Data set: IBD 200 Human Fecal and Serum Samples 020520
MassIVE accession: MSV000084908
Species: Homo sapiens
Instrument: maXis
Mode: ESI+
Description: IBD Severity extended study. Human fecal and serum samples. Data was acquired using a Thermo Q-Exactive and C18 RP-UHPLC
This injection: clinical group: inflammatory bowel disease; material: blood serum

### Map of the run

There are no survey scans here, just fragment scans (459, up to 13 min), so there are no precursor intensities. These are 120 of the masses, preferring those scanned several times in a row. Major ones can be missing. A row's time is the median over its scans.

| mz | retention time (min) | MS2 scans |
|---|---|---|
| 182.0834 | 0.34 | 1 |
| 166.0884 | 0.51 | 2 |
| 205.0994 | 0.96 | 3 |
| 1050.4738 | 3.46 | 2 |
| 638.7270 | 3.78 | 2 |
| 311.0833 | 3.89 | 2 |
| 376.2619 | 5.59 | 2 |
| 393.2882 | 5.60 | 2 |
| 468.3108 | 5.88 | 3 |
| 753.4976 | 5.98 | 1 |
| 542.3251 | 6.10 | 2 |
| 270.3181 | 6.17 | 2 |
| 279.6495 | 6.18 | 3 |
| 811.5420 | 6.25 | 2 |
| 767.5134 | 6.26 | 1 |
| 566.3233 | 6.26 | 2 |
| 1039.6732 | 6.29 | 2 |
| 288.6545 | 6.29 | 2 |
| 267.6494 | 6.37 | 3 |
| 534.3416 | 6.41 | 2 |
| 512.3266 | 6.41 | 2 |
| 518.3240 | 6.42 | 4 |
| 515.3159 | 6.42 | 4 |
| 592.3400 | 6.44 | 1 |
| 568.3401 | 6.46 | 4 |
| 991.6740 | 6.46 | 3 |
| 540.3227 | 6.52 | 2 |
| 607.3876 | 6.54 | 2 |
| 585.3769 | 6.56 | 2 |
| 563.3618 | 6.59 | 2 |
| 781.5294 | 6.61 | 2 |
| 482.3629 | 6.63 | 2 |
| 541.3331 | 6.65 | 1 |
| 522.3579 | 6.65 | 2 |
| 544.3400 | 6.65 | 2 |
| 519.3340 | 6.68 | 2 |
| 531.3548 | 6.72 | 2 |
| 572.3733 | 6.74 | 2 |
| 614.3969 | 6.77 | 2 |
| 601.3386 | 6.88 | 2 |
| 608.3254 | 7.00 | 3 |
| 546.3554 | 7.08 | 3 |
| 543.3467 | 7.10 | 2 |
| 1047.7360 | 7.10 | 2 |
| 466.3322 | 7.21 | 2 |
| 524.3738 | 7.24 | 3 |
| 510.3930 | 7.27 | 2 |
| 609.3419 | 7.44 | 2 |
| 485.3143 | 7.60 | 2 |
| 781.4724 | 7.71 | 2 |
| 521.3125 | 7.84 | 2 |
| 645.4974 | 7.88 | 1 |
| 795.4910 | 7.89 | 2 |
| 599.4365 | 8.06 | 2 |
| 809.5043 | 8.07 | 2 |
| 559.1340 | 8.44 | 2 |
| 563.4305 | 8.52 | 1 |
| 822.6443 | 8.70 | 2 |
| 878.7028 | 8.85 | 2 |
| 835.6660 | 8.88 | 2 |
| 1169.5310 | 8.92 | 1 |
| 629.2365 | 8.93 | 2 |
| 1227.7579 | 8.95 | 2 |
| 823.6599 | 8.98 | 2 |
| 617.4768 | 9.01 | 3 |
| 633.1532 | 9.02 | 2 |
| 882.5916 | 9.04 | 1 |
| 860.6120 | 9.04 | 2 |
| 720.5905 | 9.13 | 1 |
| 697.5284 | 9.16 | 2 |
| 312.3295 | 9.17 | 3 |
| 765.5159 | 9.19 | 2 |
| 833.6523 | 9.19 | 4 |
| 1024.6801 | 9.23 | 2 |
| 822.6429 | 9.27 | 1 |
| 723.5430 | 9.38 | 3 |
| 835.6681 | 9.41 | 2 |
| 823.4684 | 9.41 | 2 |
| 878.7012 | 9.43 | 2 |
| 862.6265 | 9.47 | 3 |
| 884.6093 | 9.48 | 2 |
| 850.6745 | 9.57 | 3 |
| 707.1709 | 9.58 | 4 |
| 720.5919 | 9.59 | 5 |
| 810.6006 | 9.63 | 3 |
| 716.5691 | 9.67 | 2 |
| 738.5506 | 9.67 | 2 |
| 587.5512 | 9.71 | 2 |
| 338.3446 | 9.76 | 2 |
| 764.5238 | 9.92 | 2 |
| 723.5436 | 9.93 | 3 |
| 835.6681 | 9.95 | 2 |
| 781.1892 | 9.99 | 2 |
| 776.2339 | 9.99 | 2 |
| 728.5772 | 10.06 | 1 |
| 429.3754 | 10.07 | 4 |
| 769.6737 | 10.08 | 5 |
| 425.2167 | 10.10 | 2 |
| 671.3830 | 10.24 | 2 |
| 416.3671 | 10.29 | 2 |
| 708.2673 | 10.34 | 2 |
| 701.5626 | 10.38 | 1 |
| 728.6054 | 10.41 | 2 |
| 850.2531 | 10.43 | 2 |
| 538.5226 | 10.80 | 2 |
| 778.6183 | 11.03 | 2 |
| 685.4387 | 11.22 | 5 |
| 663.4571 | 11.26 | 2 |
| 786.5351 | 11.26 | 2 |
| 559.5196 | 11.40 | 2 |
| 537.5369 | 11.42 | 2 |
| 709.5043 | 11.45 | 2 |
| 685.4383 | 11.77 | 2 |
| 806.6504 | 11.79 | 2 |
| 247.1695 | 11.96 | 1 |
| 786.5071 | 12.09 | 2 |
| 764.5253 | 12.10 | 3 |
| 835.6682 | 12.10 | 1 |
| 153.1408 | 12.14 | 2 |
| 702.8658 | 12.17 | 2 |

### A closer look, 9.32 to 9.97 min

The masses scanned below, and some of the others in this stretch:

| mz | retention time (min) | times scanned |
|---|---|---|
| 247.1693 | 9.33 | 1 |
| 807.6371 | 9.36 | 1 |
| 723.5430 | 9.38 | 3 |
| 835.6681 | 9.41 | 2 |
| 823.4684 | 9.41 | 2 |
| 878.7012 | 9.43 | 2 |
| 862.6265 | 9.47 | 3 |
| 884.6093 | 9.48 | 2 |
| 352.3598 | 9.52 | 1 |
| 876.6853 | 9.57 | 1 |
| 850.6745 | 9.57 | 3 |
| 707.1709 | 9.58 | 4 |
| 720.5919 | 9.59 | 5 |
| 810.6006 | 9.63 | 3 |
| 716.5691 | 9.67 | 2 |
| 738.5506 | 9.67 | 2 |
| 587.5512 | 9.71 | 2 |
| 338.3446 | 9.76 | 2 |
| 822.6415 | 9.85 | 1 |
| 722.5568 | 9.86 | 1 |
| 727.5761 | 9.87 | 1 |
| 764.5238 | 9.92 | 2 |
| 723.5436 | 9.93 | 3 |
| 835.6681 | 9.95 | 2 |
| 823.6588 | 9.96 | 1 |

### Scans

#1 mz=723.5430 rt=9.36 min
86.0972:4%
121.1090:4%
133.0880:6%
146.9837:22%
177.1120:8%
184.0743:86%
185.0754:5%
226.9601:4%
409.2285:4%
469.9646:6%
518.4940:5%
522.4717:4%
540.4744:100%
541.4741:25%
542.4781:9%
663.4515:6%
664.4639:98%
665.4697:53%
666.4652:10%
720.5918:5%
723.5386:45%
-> C39H77N2NaO6P+; most likely C39H77N2O6P as [M+Na]+. No structure assigned. Likely class: Sphingolipids.
Peak assignments: 86.0972: C5H12N+; 146.9837: C2H5NaO4P+; 522.4717: C36H60NO+; 665.4697: C35H67N2NaO6P+; 723.5386: C39H77N2NaO6P+ (precursor)

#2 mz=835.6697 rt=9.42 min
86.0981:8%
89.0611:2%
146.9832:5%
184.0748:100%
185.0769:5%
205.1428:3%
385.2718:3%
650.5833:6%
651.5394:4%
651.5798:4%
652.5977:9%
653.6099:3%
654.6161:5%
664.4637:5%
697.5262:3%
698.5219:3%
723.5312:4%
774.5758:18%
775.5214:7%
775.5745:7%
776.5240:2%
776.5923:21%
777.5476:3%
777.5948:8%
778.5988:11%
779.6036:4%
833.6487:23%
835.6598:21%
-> The ion is C47H93N2NaO6P+. Likely class: Sphingolipids.
Peak assignments: 146.9832: C2H5NaO4P+

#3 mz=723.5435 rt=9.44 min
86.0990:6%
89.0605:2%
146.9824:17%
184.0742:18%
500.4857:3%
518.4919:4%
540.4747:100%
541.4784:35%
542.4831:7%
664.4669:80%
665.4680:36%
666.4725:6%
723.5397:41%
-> C39H77N2NaO6P+; most likely C39H77N2O6P as [M+Na]+. No structure assigned. Likely class: Sphingolipids.
Peak assignments: 146.9824: C2H5NaO4P+

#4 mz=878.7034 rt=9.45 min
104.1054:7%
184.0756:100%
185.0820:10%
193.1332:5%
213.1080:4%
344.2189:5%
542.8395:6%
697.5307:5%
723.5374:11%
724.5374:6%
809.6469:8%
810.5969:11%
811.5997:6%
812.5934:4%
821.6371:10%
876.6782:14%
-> Level 3: PC O-44:5 | C52H96NO7P | [M+H]+. Only the total of carbons and double bonds is known.
Peak assignments: 184.0756: C5H15NO4P+; 185.0820: C9H13O4+; 723.5374: C42H76O7P+; 724.5374: C41H75NO7P+; 809.6469: C48H90O7P+

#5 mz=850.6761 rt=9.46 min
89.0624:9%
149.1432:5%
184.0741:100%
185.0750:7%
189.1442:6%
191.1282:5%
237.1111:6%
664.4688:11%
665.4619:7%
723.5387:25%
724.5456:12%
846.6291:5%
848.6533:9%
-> Level 3: PC O-42:5 | C50H92NO7P | [M+H]+.
Peak assignments: 184.0741: C5H15NO4P+; 191.1282: C9H19O4+; 665.4619: C38H66O7P+; 723.5387: C42H76O7P+; 724.5456: C42H77O7P+•

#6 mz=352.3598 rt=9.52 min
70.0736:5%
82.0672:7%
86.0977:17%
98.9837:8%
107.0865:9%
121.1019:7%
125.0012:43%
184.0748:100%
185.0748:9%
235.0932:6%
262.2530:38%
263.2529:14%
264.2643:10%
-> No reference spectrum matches. No formula scored well. By mass alone: 121.1019 C9H13+, 107.0865 C8H11+, 86.0977 C5H12N+.

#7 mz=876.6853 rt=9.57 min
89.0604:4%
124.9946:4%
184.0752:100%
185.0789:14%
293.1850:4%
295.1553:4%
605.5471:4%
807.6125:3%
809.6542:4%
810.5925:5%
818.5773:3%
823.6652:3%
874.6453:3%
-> [M+H]+ of PC O-44:6, C52H94NO7P (rule-based lipid annotation). Sum composition; the individual chains are not resolved.
Peak assignments: 184.0752: C5H15NO4P+

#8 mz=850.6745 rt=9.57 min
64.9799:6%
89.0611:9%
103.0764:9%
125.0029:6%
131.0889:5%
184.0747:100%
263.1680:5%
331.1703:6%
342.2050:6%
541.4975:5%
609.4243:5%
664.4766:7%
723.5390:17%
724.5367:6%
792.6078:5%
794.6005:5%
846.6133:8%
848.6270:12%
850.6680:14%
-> Level 3: PC O-42:5 | C50H92NO7P | [M+H]+.
Peak assignments: 103.0764: C5H11O2+; 184.0747: C5H15NO4P+; 342.2050: C14H33NO6P+; 664.4766: C38H67NO6P+; 723.5390: C42H76O7P+; 724.5367: C41H75NO7P+; 850.6680: C50H93NO7P+ (precursor)

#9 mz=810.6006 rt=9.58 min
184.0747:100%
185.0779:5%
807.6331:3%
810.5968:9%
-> PC 38:4, C46H84NO8P, [M+H]+; phosphatidylcholine by its class-specific fragments.
Peak assignments: 184.0747: C5H15NO4P+; 810.5968: C46H85NO8P+ (precursor)

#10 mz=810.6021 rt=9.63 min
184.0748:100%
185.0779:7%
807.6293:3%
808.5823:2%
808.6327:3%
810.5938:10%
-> Fragments are those of a phosphatidylcholine. Mass fits PC 38:4, C46H84NO8P, as [M+H]+. Only the total of carbons and double bonds is known.
Peak assignments: 184.0748: C5H15NO4P+

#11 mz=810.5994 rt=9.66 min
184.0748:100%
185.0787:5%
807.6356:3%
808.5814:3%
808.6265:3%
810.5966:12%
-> C46H85NO8P+; most likely C46H84NO8P as [M+H]+. No structure assigned. Likely class: Glycerophospholipids.
Peak assignments: 184.0748: C5H15NO4P+

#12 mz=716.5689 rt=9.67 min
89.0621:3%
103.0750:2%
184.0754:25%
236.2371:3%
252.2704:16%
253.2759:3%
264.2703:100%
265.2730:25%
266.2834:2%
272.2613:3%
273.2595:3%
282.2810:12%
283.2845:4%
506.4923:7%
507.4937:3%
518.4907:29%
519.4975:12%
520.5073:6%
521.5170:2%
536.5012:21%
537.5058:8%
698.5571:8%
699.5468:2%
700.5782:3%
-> C40H78NO9+; most likely C40H77NO9 as [M+H]+. No structure assigned. Likely class: Sphingolipids.
Peak assignments: 252.2704: C17H34N+; 264.2703: C18H34N+; 282.2810: C18H36NO+; 518.4907: C38H62+•; 519.4975: C38H63+; 536.5012: C38H64O+•; 698.5571: C40H76NO8+

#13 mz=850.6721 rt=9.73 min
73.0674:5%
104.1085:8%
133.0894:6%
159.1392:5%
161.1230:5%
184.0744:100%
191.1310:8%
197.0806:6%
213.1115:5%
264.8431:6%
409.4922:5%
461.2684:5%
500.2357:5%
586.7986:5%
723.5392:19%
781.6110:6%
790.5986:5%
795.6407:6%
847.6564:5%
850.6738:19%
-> Level 3: PC O-42:5 | C50H92NO7P | [M+H]+. Sum composition; the individual chains are not resolved.
Peak assignments: 104.1085: C5H14NO+; 159.1392: C9H19O2+; 184.0744: C5H15NO4P+; 461.2684: C23H42O7P+; 723.5392: C42H76O7P+; 781.6110: C46H86O7P+; 850.6738: C50H93NO7P+ (precursor)

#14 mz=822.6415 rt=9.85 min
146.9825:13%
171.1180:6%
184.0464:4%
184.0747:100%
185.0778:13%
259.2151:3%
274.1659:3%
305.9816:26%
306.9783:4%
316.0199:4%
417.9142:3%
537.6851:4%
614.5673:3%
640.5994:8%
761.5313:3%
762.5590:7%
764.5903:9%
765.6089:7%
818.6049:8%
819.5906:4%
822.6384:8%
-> Likely the lipid PC O-40:5 (C48H88NO7P, [M+H]+).
Peak assignments: 171.1180: C13H15+; 184.0747: C5H15NO4P+; 822.6384: C48H89NO7P+ (precursor)

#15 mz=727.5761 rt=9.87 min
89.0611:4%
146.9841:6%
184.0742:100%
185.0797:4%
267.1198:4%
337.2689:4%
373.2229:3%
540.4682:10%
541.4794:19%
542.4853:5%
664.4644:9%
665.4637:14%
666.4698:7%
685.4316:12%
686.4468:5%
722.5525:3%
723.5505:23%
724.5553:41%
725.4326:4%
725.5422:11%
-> Likely the lipid SM 36:3;O2 (C41H79N2O6P, [M+H]+).
Peak assignments: 184.0742: C5H15NO4P+; 541.4794: C33H66O3P+

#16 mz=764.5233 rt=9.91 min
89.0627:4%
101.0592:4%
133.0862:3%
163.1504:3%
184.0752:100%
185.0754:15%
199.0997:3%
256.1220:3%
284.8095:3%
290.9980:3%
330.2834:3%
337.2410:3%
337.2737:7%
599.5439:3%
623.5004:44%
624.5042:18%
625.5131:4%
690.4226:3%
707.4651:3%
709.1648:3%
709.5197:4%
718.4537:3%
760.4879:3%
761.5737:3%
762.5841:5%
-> The ion is C43H75NO8P+. Likely class: Glycerophospholipids.
Peak assignments: 184.0752: C5H15NO4P+

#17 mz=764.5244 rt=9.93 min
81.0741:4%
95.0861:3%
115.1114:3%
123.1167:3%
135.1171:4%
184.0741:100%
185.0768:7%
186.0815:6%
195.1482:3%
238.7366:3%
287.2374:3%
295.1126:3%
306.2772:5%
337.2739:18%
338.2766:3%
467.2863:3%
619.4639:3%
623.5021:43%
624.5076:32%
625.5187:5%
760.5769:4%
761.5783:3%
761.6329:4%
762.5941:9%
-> The ion is C43H75NO8P+. Likely class: Glycerophospholipids.
Peak assignments: 184.0741: C5H15NO4P+; 337.2739: C21H37O3+

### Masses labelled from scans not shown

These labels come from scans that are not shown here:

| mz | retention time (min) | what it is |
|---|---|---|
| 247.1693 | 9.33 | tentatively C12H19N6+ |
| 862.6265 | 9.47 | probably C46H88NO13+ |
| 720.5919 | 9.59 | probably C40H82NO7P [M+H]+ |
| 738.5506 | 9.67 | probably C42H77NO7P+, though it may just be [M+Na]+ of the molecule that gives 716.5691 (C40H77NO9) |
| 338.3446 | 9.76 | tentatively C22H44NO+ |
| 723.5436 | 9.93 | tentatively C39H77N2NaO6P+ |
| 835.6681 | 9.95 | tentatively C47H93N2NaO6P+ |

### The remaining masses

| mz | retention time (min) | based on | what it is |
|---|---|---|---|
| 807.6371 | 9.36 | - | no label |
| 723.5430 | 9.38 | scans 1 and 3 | probably C39H77N2O6P [M+Na]+ |
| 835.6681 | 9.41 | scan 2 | C47H93N2NaO6P+ |
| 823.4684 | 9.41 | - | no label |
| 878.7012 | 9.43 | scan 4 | PC O-44:5, C52H96NO7P [M+H]+ |
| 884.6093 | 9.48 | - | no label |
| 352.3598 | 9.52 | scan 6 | no label |
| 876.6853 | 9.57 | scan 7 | PC O-44:6, C52H94NO7P [M+H]+ |
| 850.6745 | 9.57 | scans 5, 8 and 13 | PC O-42:5, C50H92NO7P [M+H]+ |
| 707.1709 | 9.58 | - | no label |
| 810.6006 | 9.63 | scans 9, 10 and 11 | PC 38:4, C46H84NO8P [M+H]+ |
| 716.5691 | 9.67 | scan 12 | probably C40H77NO9 [M+H]+ |
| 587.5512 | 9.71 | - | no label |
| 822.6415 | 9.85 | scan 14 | likely PC O-40:5, C48H88NO7P [M+H]+ |
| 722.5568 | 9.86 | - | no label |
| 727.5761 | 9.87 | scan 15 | likely SM 36:3;O2, C41H79N2O6P [M+H]+ |
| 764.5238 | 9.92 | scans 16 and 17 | C43H75NO8P+ |
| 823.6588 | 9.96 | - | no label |